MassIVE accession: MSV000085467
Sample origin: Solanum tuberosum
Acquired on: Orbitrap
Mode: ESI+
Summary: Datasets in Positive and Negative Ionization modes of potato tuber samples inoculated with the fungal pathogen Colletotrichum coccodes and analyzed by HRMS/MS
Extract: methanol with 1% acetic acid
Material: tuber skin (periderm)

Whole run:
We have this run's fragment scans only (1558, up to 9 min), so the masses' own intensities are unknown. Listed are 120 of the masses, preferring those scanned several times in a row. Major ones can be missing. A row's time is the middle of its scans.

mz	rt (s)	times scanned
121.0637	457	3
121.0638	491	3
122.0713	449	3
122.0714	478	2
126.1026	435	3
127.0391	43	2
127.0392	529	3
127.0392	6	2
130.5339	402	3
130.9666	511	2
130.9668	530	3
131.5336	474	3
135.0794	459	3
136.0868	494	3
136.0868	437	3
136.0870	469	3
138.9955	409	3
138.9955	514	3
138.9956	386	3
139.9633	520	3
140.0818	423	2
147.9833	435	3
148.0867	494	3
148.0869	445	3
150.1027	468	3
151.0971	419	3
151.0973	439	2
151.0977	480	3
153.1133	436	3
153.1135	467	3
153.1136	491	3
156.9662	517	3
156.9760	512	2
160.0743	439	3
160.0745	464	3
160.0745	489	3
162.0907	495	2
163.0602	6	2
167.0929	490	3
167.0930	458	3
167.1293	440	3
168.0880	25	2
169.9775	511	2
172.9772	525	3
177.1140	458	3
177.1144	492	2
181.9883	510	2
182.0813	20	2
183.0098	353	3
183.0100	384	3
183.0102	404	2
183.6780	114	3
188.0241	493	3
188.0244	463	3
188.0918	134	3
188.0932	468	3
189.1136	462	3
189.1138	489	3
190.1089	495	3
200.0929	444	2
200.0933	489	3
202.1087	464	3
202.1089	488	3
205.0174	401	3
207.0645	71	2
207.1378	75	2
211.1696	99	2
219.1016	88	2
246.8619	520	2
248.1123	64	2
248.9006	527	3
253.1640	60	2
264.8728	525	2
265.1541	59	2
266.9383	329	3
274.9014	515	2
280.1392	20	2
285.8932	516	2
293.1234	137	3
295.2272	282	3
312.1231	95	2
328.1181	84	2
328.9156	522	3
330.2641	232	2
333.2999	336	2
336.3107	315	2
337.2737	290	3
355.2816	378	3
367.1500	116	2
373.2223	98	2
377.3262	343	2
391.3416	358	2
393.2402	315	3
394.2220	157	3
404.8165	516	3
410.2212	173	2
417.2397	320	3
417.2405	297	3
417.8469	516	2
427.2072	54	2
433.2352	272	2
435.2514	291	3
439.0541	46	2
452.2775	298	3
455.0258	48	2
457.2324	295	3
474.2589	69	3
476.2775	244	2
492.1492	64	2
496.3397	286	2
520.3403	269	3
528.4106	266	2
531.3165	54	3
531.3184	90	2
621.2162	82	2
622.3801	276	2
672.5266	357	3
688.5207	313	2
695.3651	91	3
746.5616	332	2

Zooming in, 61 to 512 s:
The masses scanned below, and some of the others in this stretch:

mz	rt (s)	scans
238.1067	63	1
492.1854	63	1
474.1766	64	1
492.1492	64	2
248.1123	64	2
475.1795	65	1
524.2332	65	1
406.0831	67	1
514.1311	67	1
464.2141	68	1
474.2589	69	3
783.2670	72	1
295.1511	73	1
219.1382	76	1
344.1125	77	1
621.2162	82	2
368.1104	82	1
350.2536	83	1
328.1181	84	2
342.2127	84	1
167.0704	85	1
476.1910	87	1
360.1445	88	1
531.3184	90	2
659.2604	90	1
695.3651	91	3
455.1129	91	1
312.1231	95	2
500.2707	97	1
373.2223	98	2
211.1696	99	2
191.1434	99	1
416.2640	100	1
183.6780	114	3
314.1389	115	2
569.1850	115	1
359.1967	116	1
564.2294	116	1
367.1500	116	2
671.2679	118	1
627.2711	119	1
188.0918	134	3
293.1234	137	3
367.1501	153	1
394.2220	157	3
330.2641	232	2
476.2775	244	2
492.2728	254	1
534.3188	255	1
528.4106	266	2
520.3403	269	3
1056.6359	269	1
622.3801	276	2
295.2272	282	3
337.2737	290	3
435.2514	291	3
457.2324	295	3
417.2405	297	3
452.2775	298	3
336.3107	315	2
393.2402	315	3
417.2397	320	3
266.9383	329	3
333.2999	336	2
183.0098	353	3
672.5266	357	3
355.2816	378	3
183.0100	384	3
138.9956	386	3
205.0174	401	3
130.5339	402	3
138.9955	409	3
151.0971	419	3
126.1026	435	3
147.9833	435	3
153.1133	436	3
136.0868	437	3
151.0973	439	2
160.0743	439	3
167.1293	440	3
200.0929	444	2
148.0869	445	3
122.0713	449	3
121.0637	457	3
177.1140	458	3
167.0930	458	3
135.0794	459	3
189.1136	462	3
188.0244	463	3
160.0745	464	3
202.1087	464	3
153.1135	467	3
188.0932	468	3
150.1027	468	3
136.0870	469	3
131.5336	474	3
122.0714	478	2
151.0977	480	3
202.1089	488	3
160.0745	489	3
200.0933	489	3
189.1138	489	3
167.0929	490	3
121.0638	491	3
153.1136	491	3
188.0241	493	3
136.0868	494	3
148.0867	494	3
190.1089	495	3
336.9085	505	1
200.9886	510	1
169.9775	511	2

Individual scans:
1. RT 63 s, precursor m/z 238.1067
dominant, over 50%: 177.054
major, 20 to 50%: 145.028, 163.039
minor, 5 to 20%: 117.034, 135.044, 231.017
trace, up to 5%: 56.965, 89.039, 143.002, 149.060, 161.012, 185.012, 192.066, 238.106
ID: Composition C12H16NO4+; not identified further.
Peak assignments: 238.106 C12H16NO4+ precursor | 177.054 C10H9O3+ (loss of C2H7NO) | 163.039 C9H7O3+ (loss of C3H9NO) | 145.028 C9H5O2+ | 135.044 C8H7O2+ | 117.034 C8H5O+

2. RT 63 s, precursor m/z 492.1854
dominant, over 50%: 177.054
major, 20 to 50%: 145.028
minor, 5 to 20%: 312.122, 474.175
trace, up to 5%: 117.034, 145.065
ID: Ion C24H30NO10+, likely [M+H]+ of C24H29NO10; structure open.
Peak assignments: 312.122 C18H18NO4+ | 177.054 C10H9O3+ | 145.028 C9H5O2+

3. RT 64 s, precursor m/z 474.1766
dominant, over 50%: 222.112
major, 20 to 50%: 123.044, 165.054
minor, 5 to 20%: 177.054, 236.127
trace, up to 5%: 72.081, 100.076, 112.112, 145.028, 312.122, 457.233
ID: Composition C24H28NO9+; not identified further. Another ion of the same compound would help confirm this.

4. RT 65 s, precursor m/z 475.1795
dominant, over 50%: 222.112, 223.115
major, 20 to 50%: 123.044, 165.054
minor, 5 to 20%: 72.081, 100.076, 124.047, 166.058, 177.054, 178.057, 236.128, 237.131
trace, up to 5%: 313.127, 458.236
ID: Fragments with one fitting formula: 100.076 C5H10NO+, 72.081 C4H10N+. No formula scored well. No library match.

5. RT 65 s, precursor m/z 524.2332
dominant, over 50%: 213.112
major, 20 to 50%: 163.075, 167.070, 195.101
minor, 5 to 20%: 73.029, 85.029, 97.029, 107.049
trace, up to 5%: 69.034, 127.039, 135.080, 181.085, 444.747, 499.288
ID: Ion C22H38NO13+, likely [M+NH4]+ of C22H34O13; structure open. Likely class: Organooxygen compounds.
Possible structures for C22H34O13 [M+NH4]+ (probability): 0.14 COc1cc(CCCO)cc(OC)c1OC1OC(COC2OCC(O)C(O)C2O)C(O)C(O)C1O (in silico) | 0.86 not listed
Peak assignments: 195.101 C11H15O3+ | 167.070 C9H11O3+ | 163.075 C10H11O2+ | 107.049 C7H7O+ | 97.029 C5H5O2+ | 85.029 C4H5O2+ | 73.029 C3H5O2+

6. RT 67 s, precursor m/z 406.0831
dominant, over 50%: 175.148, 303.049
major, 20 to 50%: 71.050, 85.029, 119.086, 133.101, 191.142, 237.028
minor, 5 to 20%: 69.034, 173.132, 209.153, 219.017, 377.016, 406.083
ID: Fragments with one fitting formula: 133.101 C10H13+, 119.086 C9H11+, 85.029 C4H5O2+, 71.050 C4H7O+, 69.034 C4H5O+. No formula scored well. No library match.

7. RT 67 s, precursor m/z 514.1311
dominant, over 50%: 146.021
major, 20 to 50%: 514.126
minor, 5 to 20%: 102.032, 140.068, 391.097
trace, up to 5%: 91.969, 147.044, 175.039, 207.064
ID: Ion C23H25NNaO11+, likely [M+Na]+ of C23H25NO11; structure open. Another ion of the same compound would help confirm this.
Peak assignments: 175.039 C10H7O3+ | 146.021 C6H5NNaO2+ | 140.068 C5H11NNaO2+ | 102.032 C5H5NNa+

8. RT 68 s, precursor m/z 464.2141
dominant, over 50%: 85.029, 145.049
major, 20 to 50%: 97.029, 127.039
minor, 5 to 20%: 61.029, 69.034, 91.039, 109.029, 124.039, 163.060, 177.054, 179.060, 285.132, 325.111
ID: Ion C20H34NO11+, likely [M+NH4]+ of C20H30O11; structure open.
Possible structures for C20H30O11 [M+NH4]+ (probability): 0.13 OCC1OC(OCC2OC(OCCc3ccccc3)C(O)C(O)C2O)C(O)C(O)C1O | 0.07 Phenethyl sophoroside, OCC1OC(OC2C(OCCc3ccccc3)OC(CO)C(O)C2O)C(O)C(O)C1O | 0.80 not listed
Peak assignments: 177.054 C10H9O3+ | 163.060 C6H11O5+ | 145.049 C6H9O4+ | 127.039 C6H7O3+ | 109.029 C6H5O2+ | 97.029 C5H5O2+ | 91.039 C3H7O3+ | 85.029 C4H5O2+ | 69.034 C4H5O+ | 61.029 C2H5O2+

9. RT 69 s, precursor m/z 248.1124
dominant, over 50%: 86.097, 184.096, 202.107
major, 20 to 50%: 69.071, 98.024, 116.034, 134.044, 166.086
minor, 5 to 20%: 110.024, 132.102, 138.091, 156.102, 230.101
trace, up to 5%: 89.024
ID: Ion C10H18NO6+, likely [M+H]+ of C10H17NO6; structure open.
Possible structures for C10H17NO6 [M+H]+ (probability): 0.16 CCC(C)C(NC(=O)C(O)CC(=O)O)C(=O)O (in silico) | 0.05 CCC(C)C(NC(=O)CC(O)C(=O)O)C(=O)O | 0.79 not listed
Peak assignments: 202.107 C9H16NO4+ (loss of CH2O2) | 184.096 C9H14NO3+ (loss of CH2O2 + H2O) | 166.086 C9H12NO2+ | 156.102 C8H14NO2+ (loss of C2H4O4) | 138.091 C8H12NO+ | 134.044 C4H8NO4+ | 132.102 C6H14NO2+ | 116.034 C4H6NO3+ | 110.024 C5H4NO2+ | 98.024 C4H4NO2+ | 89.024 C3H5O3+ | 86.097 C5H12N+ | 69.071 C5H9+

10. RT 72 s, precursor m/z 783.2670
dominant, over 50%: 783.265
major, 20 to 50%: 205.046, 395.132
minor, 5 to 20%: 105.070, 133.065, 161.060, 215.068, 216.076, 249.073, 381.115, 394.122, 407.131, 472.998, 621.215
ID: Losses from the precursor: C6H10O5 to 621.215. Fragments with one fitting formula: 105.070 C8H9+. No formula scored well. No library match.

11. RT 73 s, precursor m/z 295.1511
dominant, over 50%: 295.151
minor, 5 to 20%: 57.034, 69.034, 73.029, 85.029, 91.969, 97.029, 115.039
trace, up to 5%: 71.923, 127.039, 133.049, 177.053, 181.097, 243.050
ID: Fragments with one fitting formula: 127.039 C6H7O3+, 115.039 C5H7O3+, 97.029 C5H5O2+, 85.029 C4H5O2+, 73.029 C3H5O2+, 69.034 C4H5O+, 57.034 C3H5O+. No formula scored well. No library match.

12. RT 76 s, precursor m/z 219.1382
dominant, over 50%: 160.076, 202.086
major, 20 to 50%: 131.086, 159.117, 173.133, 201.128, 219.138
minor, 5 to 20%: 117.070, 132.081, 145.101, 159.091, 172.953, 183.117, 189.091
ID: Composition C14H19O2+; not identified further.

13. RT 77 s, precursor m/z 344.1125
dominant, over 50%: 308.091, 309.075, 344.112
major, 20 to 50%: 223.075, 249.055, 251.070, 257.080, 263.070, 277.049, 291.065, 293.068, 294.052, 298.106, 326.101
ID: Tentative composition C18H18NO6+.
Peak assignments: 344.112 C18H18NO6+ precursor | 309.075 C18H13O5+ (loss of H2O + NH3) | 294.052 C17H10O5+• | 293.068 C17H11NO4+• | 291.065 C18H11O4+ (loss of 2 H2O + NH3) | 263.070 C17H11O3+ | 251.070 C16H11O3+ (loss of C2H7NO3) | 249.055 C16H9O3+ | 223.075 C15H11O2+

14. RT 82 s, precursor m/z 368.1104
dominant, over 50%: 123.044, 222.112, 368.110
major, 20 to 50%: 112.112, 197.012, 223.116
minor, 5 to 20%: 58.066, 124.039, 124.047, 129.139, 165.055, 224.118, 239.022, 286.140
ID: Fragments with one fitting formula: 129.139 C7H17N2+, 124.039 C6H6NO2+, 123.044 C7H7O2+, 112.112 C7H14N+, 58.066 C3H8N+. No formula scored well. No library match.

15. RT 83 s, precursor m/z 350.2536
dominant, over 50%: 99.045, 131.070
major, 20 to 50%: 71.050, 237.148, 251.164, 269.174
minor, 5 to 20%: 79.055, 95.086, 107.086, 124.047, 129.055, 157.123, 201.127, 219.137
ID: Tentative composition C17H36NO6+.
Peak assignments: 251.164 C15H23O3+ | 237.148 C14H21O3+ | 157.123 C9H17O2+ | 131.070 C6H11O3+ | 129.055 C6H9O3+ | 107.086 C8H11+ | 99.045 C5H7O2+ | 95.086 C7H11+ | 79.055 C6H7+ | 71.050 C4H7O+

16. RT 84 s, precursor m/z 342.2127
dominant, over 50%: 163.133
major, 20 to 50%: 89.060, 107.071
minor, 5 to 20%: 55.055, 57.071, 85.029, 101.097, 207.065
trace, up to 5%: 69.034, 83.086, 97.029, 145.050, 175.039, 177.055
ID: [M+NH4]+ of C14H28O8; probably CCCCOCCOCCOC1OC(CO)C(O)C(O)C1O or a near isomer.
Peak assignments: 177.055 C10H9O3+ | 163.133 C8H19O3+ | 107.071 C4H11O3+ | 101.097 C6H13O+ | 89.060 C4H9O2+ | 85.029 C4H5O2+ | 57.071 C4H9+ | 55.055 C4H7+

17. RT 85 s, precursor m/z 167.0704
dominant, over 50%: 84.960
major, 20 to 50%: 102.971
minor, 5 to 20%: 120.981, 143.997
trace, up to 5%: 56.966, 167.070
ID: Tentative composition C9H11O3+. Possibly formed in the source. Some main peaks are unassigned, so the spectrum may be mixed.

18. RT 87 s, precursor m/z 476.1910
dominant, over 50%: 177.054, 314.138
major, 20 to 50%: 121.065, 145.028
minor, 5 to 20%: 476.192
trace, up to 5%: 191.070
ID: Ion C24H30NO9+, likely [M+H]+ of C24H29NO9; structure open. Likely class: Organooxygen compounds.
Possible structures for C24H29NO9 [M+H]+ (probability): 0.47 COc1cc(C=CC(=O)NCCc2ccc(O)cc2)ccc1OC1OC(CO)C(O)C(O)C1O | 0.30 N-feruloyl tyramine-4-O-glucoside, COc1cc(C=CC(=O)NCCc2ccc(OC3OC(CO)C(O)C(O)C3O)cc2)ccc1O | 0.23 not listed
Peak assignments: 476.192 C24H30NO9+ precursor | 314.138 C18H20NO4+ | 177.054 C10H9O3+ | 145.028 C9H5O2+ | 121.065 C8H9O+

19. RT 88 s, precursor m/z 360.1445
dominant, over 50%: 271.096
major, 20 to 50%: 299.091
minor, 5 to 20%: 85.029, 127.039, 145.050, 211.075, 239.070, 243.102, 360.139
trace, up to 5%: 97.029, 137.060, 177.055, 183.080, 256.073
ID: Tentative composition C19H22NO6+.
Peak assignments: 299.091 C17H15O5+ (loss of C2H7NO) | 271.096 C16H15O4+ (loss of C3H7NO2) | 243.102 C15H15O3+ | 239.070 C15H11O3+ | 211.075 C14H11O2+ | 183.080 C13H11O+ | 145.050 C6H9O4+ | 127.039 C6H7O3+ | 85.029 C4H5O2+

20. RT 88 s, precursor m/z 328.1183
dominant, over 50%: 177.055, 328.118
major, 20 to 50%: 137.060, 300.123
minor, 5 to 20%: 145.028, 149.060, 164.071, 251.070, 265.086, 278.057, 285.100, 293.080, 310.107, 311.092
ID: Composition C18H18NO5+; not identified further.
Peak assignments: 328.118 C18H18NO5+ precursor | 311.092 C18H15O5+ (loss of NH3) | 310.107 C18H16NO4+ (loss of H2O) | 300.123 C17H18NO4+ (loss of CO) | 285.100 C16H15NO4+• | 278.057 C17H10O4+• | 265.086 C17H13O3+ (loss of CH5NO2) | 251.070 C16H11O3+ (loss of C2H7NO2) | 177.055 C10H9O3+ | 164.071 C9H10NO2+ | 149.060 C9H9O2+ | 145.028 C9H5O2+ | 137.060 C8H9O2+

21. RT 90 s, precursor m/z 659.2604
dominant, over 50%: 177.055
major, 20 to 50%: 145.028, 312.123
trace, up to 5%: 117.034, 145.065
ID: Composition C36H39N2O10+; not identified further.
Peak assignments: 312.123 C18H18NO4+ | 177.055 C10H9O3+ | 145.028 C9H5O2+

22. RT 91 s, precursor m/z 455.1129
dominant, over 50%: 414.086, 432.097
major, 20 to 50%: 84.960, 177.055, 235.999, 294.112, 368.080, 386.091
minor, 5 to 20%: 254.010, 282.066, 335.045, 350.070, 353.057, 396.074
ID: No formula scored well. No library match.

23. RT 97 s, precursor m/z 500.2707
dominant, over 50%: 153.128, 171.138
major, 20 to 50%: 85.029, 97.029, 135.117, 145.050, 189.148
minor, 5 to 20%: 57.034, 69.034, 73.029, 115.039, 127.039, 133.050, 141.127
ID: Ion C21H42NO12+, likely [M+NH4]+ of C21H38O12; structure open.
Peak assignments: 189.148 C10H21O3+ | 171.138 C10H19O2+ | 153.128 C10H17O+ | 145.050 C6H9O4+ | 141.127 C9H17O+ | 135.117 C10H15+ | 133.050 C5H9O4+ | 127.039 C6H7O3+ | 115.039 C5H7O3+ | 97.029 C5H5O2+ | 85.029 C4H5O2+ | 73.029 C3H5O2+ | 69.034 C4H5O+ | 57.034 C3H5O+

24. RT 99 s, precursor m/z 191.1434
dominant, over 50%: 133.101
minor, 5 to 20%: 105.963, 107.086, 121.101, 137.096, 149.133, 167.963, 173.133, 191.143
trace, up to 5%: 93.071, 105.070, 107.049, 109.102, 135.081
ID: Composition C13H19O+; not identified further.
Peak assignments: 191.143 C13H19O+ precursor | 173.133 C13H17+ (loss of H2O) | 149.133 C11H17+ (loss of C2H2O) | 137.096 C9H13O+ (loss of C4H6) | 135.081 C9H11O+ (loss of C4H8) | 133.101 C10H13+ (loss of C3H6O) | 121.101 C9H13+ (loss of C4H6O) | 107.086 C8H11+ (loss of C5H8O) | 107.049 C7H7O+ (loss of C6H12) | 105.070 C8H9+ (loss of C5H10O)

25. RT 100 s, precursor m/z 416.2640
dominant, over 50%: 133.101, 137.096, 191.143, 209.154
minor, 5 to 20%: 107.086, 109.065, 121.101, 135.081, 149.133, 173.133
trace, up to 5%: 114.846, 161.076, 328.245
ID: Tentative composition C21H38NO7+.
Peak assignments: 209.154 C13H21O2+ | 191.143 C13H19O+ | 173.133 C13H17+ | 149.133 C11H17+ | 137.096 C9H13O+ | 135.081 C9H11O+ | 133.101 C10H13+ | 121.101 C9H13+ | 109.065 C7H9O+ | 107.086 C8H11+

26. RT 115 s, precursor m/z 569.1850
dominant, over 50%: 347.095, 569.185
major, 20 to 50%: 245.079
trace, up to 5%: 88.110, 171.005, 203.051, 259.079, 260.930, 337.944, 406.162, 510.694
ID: Ion C24H34NaO14+, likely [M+Na]+ of C24H34O14; structure open.
Peak assignments: 569.185 C24H34NaO14+ precursor | 347.095 C12H20NaO10+ | 245.079 C12H14NaO4+

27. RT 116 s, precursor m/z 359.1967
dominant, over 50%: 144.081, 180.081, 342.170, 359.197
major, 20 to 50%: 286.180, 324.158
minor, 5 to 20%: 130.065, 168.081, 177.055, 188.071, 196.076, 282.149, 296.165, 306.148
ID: Ion C20H27N2O4+, likely [M+H]+ of C20H26N2O4; structure open.
Possible structures for C20H26N2O4 [M+H]+ (probability): 0.17 O=C(O)CCCCCCCC1NC(C(=O)O)Cc2c1[nH]c1ccccc21 (in silico) | 0.83 not listed
Peak assignments: 359.197 C20H27N2O4+ precursor | 342.170 C20H24NO4+ (loss of NH3) | 306.148 C20H20NO2+ (loss of 2 H2O + NH3) | 296.165 C19H22NO2+ (loss of CH5NO2) | 286.180 C18H24NO2+ (loss of C2H3NO2) | 282.149 C18H20NO2+ (loss of C2H7NO2) | 196.076 C13H10NO+ | 188.071 C11H10NO2+ | 180.081 C13H10N+ | 177.055 C10H9O3+ | 168.081 C12H10N+ | 144.081 C10H10N+ | 130.065 C9H8N+

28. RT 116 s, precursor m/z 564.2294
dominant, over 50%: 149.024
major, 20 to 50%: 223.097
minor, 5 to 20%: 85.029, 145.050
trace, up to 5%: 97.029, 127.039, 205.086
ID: Appears at about the same time as scan 26, and together they fit one molecule, C24H34O14, as [M+Na]+ there and [M+NH4]+ here. So this ion is probably C24H38NO14+.
Peak assignments: 223.097 C12H15O4+ | 149.024 C8H5O3+ | 145.050 C6H9O4+ | 127.039 C6H7O3+ | 97.029 C5H5O2+ | 85.029 C4H5O2+

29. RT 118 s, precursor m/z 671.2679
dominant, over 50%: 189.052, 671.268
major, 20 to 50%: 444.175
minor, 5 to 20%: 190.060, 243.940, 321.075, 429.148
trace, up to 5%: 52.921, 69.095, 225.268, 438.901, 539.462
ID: Ion C33H44NaO13+, likely [M+Na]+ of C33H44O13; structure open.
Peak assignments: 671.268 C33H44NaO13+ precursor | 444.175 C22H29NaO8+• | 190.060 C9H11NaO3+• | 189.052 C9H10NaO3+

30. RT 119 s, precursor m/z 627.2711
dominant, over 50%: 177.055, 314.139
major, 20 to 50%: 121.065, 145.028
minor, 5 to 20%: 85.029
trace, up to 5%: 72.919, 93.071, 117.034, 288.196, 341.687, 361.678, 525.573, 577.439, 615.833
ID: Composition C36H39N2O8+; not identified further.
Peak assignments: 314.139 C18H20NO4+ | 288.196 C18H26NO2+ | 177.055 C10H9O3+ | 145.028 C9H5O2+ | 121.065 C8H9O+ | 93.071 C7H9+ | 85.029 C4H5O2+

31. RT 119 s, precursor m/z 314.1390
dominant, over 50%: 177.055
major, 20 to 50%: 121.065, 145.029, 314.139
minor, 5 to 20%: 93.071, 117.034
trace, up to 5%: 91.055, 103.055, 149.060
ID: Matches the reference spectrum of feruloyltyramine. Formula C18H19NO4, ion [M+H]+, structure COc1cc(C=CC(=O)NCCc2ccc(O)cc2)ccc1O. A positional isomer or stereoisomer could give the same spectrum.
Peak assignments: 314.139 C18H20NO4+ precursor | 177.055 C10H9O3+ feruloyl acylium | 149.060 C9H9O2+ | 145.029 C9H5O2+ | 121.065 C8H9O+ | 117.034 C8H5O+ | 103.055 C8H7+ | 93.071 C7H9+ | 91.055 C7H7+ benzyl/tropylium

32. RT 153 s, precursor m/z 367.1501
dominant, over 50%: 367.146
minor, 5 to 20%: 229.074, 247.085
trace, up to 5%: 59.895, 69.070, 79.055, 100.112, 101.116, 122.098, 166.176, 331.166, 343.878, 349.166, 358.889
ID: Fragments with one fitting formula: 100.112 C6H14N+, 79.055 C6H7+, 69.070 C5H9+. Tentative formulas, best first: C17H23N2O7+ 0.20. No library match.

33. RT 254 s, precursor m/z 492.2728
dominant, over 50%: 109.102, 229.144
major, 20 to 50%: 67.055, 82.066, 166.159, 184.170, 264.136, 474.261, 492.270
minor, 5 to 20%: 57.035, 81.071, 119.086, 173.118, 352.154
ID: Fragments with one fitting formula: 173.118 C9H17O3+, 166.159 C11H20N+, 119.086 C9H11+, 109.102 C8H13+, 82.066 C5H8N+, 81.071 C6H9+. No formula scored well. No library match.

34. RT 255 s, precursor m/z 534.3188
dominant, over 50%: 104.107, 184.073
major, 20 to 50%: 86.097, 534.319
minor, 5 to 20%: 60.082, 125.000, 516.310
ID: Likely the lipid PC 18:2 (C26H48NO8P, [M+H]+).
Peak assignments: 534.319 C26H49NO8P+ precursor | 516.310 C26H47NO7P+ (loss of H2O) | 184.073 C5H15NO4P+ | 125.000 C2H6O4P+ | 104.107 C5H14NO+ | 86.097 C5H12N+ | 60.082 C3H10N+

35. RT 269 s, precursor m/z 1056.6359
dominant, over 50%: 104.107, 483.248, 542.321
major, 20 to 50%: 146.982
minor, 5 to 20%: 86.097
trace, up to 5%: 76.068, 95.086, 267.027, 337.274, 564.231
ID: Fragments with one fitting formula: 104.107 C5H14NO+, 86.097 C5H12N+. Often a marker: 104.107 (choline), 86.097 (leucine or isoleucine immonium); isomers are possible. No formula scored well. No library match.

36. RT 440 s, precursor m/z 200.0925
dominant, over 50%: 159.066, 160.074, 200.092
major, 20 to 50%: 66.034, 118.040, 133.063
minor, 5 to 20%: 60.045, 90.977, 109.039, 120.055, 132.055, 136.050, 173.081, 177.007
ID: Composition C10H10N5+; not identified further. This scan alone may not settle the call.
Peak assignments: 200.092 C10H10N5+ precursor | 160.074 C8H8N4+• | 133.063 C7H7N3+• | 132.055 C7H6N3+ (loss of C3H4N2) | 120.055 C6H6N3+ (loss of C4H4N2) | 118.040 C6H4N3+ (loss of C4H6N2) | 66.034 C4H4N+

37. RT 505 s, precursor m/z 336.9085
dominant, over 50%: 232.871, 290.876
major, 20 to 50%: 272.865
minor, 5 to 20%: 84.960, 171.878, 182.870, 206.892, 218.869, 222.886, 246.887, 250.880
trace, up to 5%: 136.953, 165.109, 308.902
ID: Likely inorganic or metal-containing ion.

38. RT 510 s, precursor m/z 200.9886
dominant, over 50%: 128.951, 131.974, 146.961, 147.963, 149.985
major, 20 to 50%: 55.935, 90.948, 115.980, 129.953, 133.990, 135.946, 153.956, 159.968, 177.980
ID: Likely inorganic or metal-containing ion.

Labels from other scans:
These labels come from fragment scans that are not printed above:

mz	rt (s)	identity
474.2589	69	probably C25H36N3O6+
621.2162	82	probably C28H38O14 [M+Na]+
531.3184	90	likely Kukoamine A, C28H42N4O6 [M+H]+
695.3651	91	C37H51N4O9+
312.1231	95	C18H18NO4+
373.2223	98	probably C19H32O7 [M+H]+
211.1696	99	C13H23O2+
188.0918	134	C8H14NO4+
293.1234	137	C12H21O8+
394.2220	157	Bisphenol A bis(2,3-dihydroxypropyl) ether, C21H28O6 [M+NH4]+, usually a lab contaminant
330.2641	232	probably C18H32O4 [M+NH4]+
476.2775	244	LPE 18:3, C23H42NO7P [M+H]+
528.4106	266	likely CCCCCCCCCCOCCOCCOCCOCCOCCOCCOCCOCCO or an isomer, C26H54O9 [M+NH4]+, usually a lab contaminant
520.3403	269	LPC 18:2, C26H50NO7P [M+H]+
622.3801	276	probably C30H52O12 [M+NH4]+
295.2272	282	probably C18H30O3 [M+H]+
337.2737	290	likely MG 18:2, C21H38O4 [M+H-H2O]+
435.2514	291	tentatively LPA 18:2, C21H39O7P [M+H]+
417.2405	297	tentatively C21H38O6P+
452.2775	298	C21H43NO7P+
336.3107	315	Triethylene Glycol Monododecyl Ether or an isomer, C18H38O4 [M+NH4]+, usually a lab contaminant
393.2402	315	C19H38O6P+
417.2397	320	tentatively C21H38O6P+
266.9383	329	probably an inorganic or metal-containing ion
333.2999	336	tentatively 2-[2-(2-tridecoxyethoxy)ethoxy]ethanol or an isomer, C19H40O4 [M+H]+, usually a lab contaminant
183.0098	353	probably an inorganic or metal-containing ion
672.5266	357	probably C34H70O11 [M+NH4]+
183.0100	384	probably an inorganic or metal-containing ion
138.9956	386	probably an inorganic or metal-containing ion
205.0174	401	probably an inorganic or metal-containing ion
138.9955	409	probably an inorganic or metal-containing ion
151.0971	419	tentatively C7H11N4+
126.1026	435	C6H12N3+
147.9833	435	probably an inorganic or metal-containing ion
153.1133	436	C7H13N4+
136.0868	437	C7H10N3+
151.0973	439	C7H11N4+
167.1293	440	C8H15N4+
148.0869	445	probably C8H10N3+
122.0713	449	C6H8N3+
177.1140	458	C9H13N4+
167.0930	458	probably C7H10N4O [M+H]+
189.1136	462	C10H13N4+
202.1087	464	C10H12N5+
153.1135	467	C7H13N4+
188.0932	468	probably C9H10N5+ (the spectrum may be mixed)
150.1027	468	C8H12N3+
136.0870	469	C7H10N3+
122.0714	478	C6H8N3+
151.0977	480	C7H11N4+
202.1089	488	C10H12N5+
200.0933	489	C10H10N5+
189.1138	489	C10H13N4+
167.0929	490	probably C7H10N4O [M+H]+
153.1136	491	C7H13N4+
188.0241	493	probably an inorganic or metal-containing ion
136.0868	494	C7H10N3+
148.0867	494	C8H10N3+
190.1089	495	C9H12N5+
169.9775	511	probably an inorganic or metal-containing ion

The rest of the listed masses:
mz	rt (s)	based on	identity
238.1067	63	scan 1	C12H16NO4+
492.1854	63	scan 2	probably C24H29NO10 [M+H]+
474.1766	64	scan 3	probably C24H28NO9+
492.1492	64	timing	probably [M+H]+ of the molecule that gives 514.1311 (C23H25NO11)
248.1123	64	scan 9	probably C10H17NO6 [M+H]+
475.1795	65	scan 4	no label
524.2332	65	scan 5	probably C22H34O13 [M+NH4]+
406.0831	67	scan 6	no label
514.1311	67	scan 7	probably C23H25NO11 [M+Na]+
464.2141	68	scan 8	probably C20H30O11 [M+NH4]+
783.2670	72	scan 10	no label
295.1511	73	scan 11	no label
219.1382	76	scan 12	probably C14H19O2+
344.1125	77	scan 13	tentatively C18H18NO6+
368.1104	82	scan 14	no label
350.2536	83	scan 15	tentatively C17H36NO6+
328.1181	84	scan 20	C18H18NO5+
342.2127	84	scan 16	likely CCCCOCCOCCOC1OC(CO)C(O)C(O)C1O or an isomer, C14H28O8 [M+NH4]+, usually a lab contaminant
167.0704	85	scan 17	tentatively C9H11O3+ (the spectrum may be mixed)
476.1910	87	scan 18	probably C24H29NO9 [M+H]+
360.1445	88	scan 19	tentatively C19H22NO6+
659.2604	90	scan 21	C36H39N2O10+
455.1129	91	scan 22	no label
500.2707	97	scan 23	probably C21H38O12 [M+NH4]+
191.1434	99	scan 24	C13H19O+
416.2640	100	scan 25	tentatively C21H38NO7+
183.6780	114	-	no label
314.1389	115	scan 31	putatively feruloyltyramine, C18H19NO4 [M+H]+
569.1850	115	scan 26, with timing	probably [M+Na]+ of the molecule that gives 564.2294 (C24H34O14)
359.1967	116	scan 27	probably C20H26N2O4 [M+H]+
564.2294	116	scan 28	probably C24H34O14 [M+NH4]+
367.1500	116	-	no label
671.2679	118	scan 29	probably C33H44O13 [M+Na]+
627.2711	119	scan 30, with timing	probably [2M+H]+ of the molecule that gives 314.1389 (putatively feruloyltyramine)
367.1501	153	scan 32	no label
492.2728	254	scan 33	no label
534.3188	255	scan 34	likely PC 18:2, C26H48NO8P [M+H]+
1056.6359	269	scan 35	no label
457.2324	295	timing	probably [M+Na]+ of the molecule that gives 435.2514 (tentatively LPA 18:2)
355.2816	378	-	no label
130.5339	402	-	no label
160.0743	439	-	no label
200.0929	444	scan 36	probably C10H10N5+
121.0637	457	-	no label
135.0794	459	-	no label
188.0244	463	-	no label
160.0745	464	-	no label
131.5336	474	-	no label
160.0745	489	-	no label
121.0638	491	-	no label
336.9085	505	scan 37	probably an inorganic or metal-containing ion
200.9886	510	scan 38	probably an inorganic or metal-containing ion

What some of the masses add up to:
- At 67 s, 2 masses probably come from one molecule, C23H25NO11: 514.1311 [M+Na]+ and 492.1492 [M+H]+.
- At 115 s, 2 masses probably come from one molecule, putatively feruloyltyramine (C18H19NO4): 314.1389 [M+H]+ and 627.2711 [2M+H]+.
- At 116 s, 2 masses probably come from one molecule, C24H34O14: 564.2294 [M+NH4]+ and 569.1850 [M+Na]+.
- At 291 s, 2 masses probably come from one molecule, tentatively LPA 18:2 (C21H39O7P): 435.2514 [M+H]+ and 457.2324 [M+Na]+.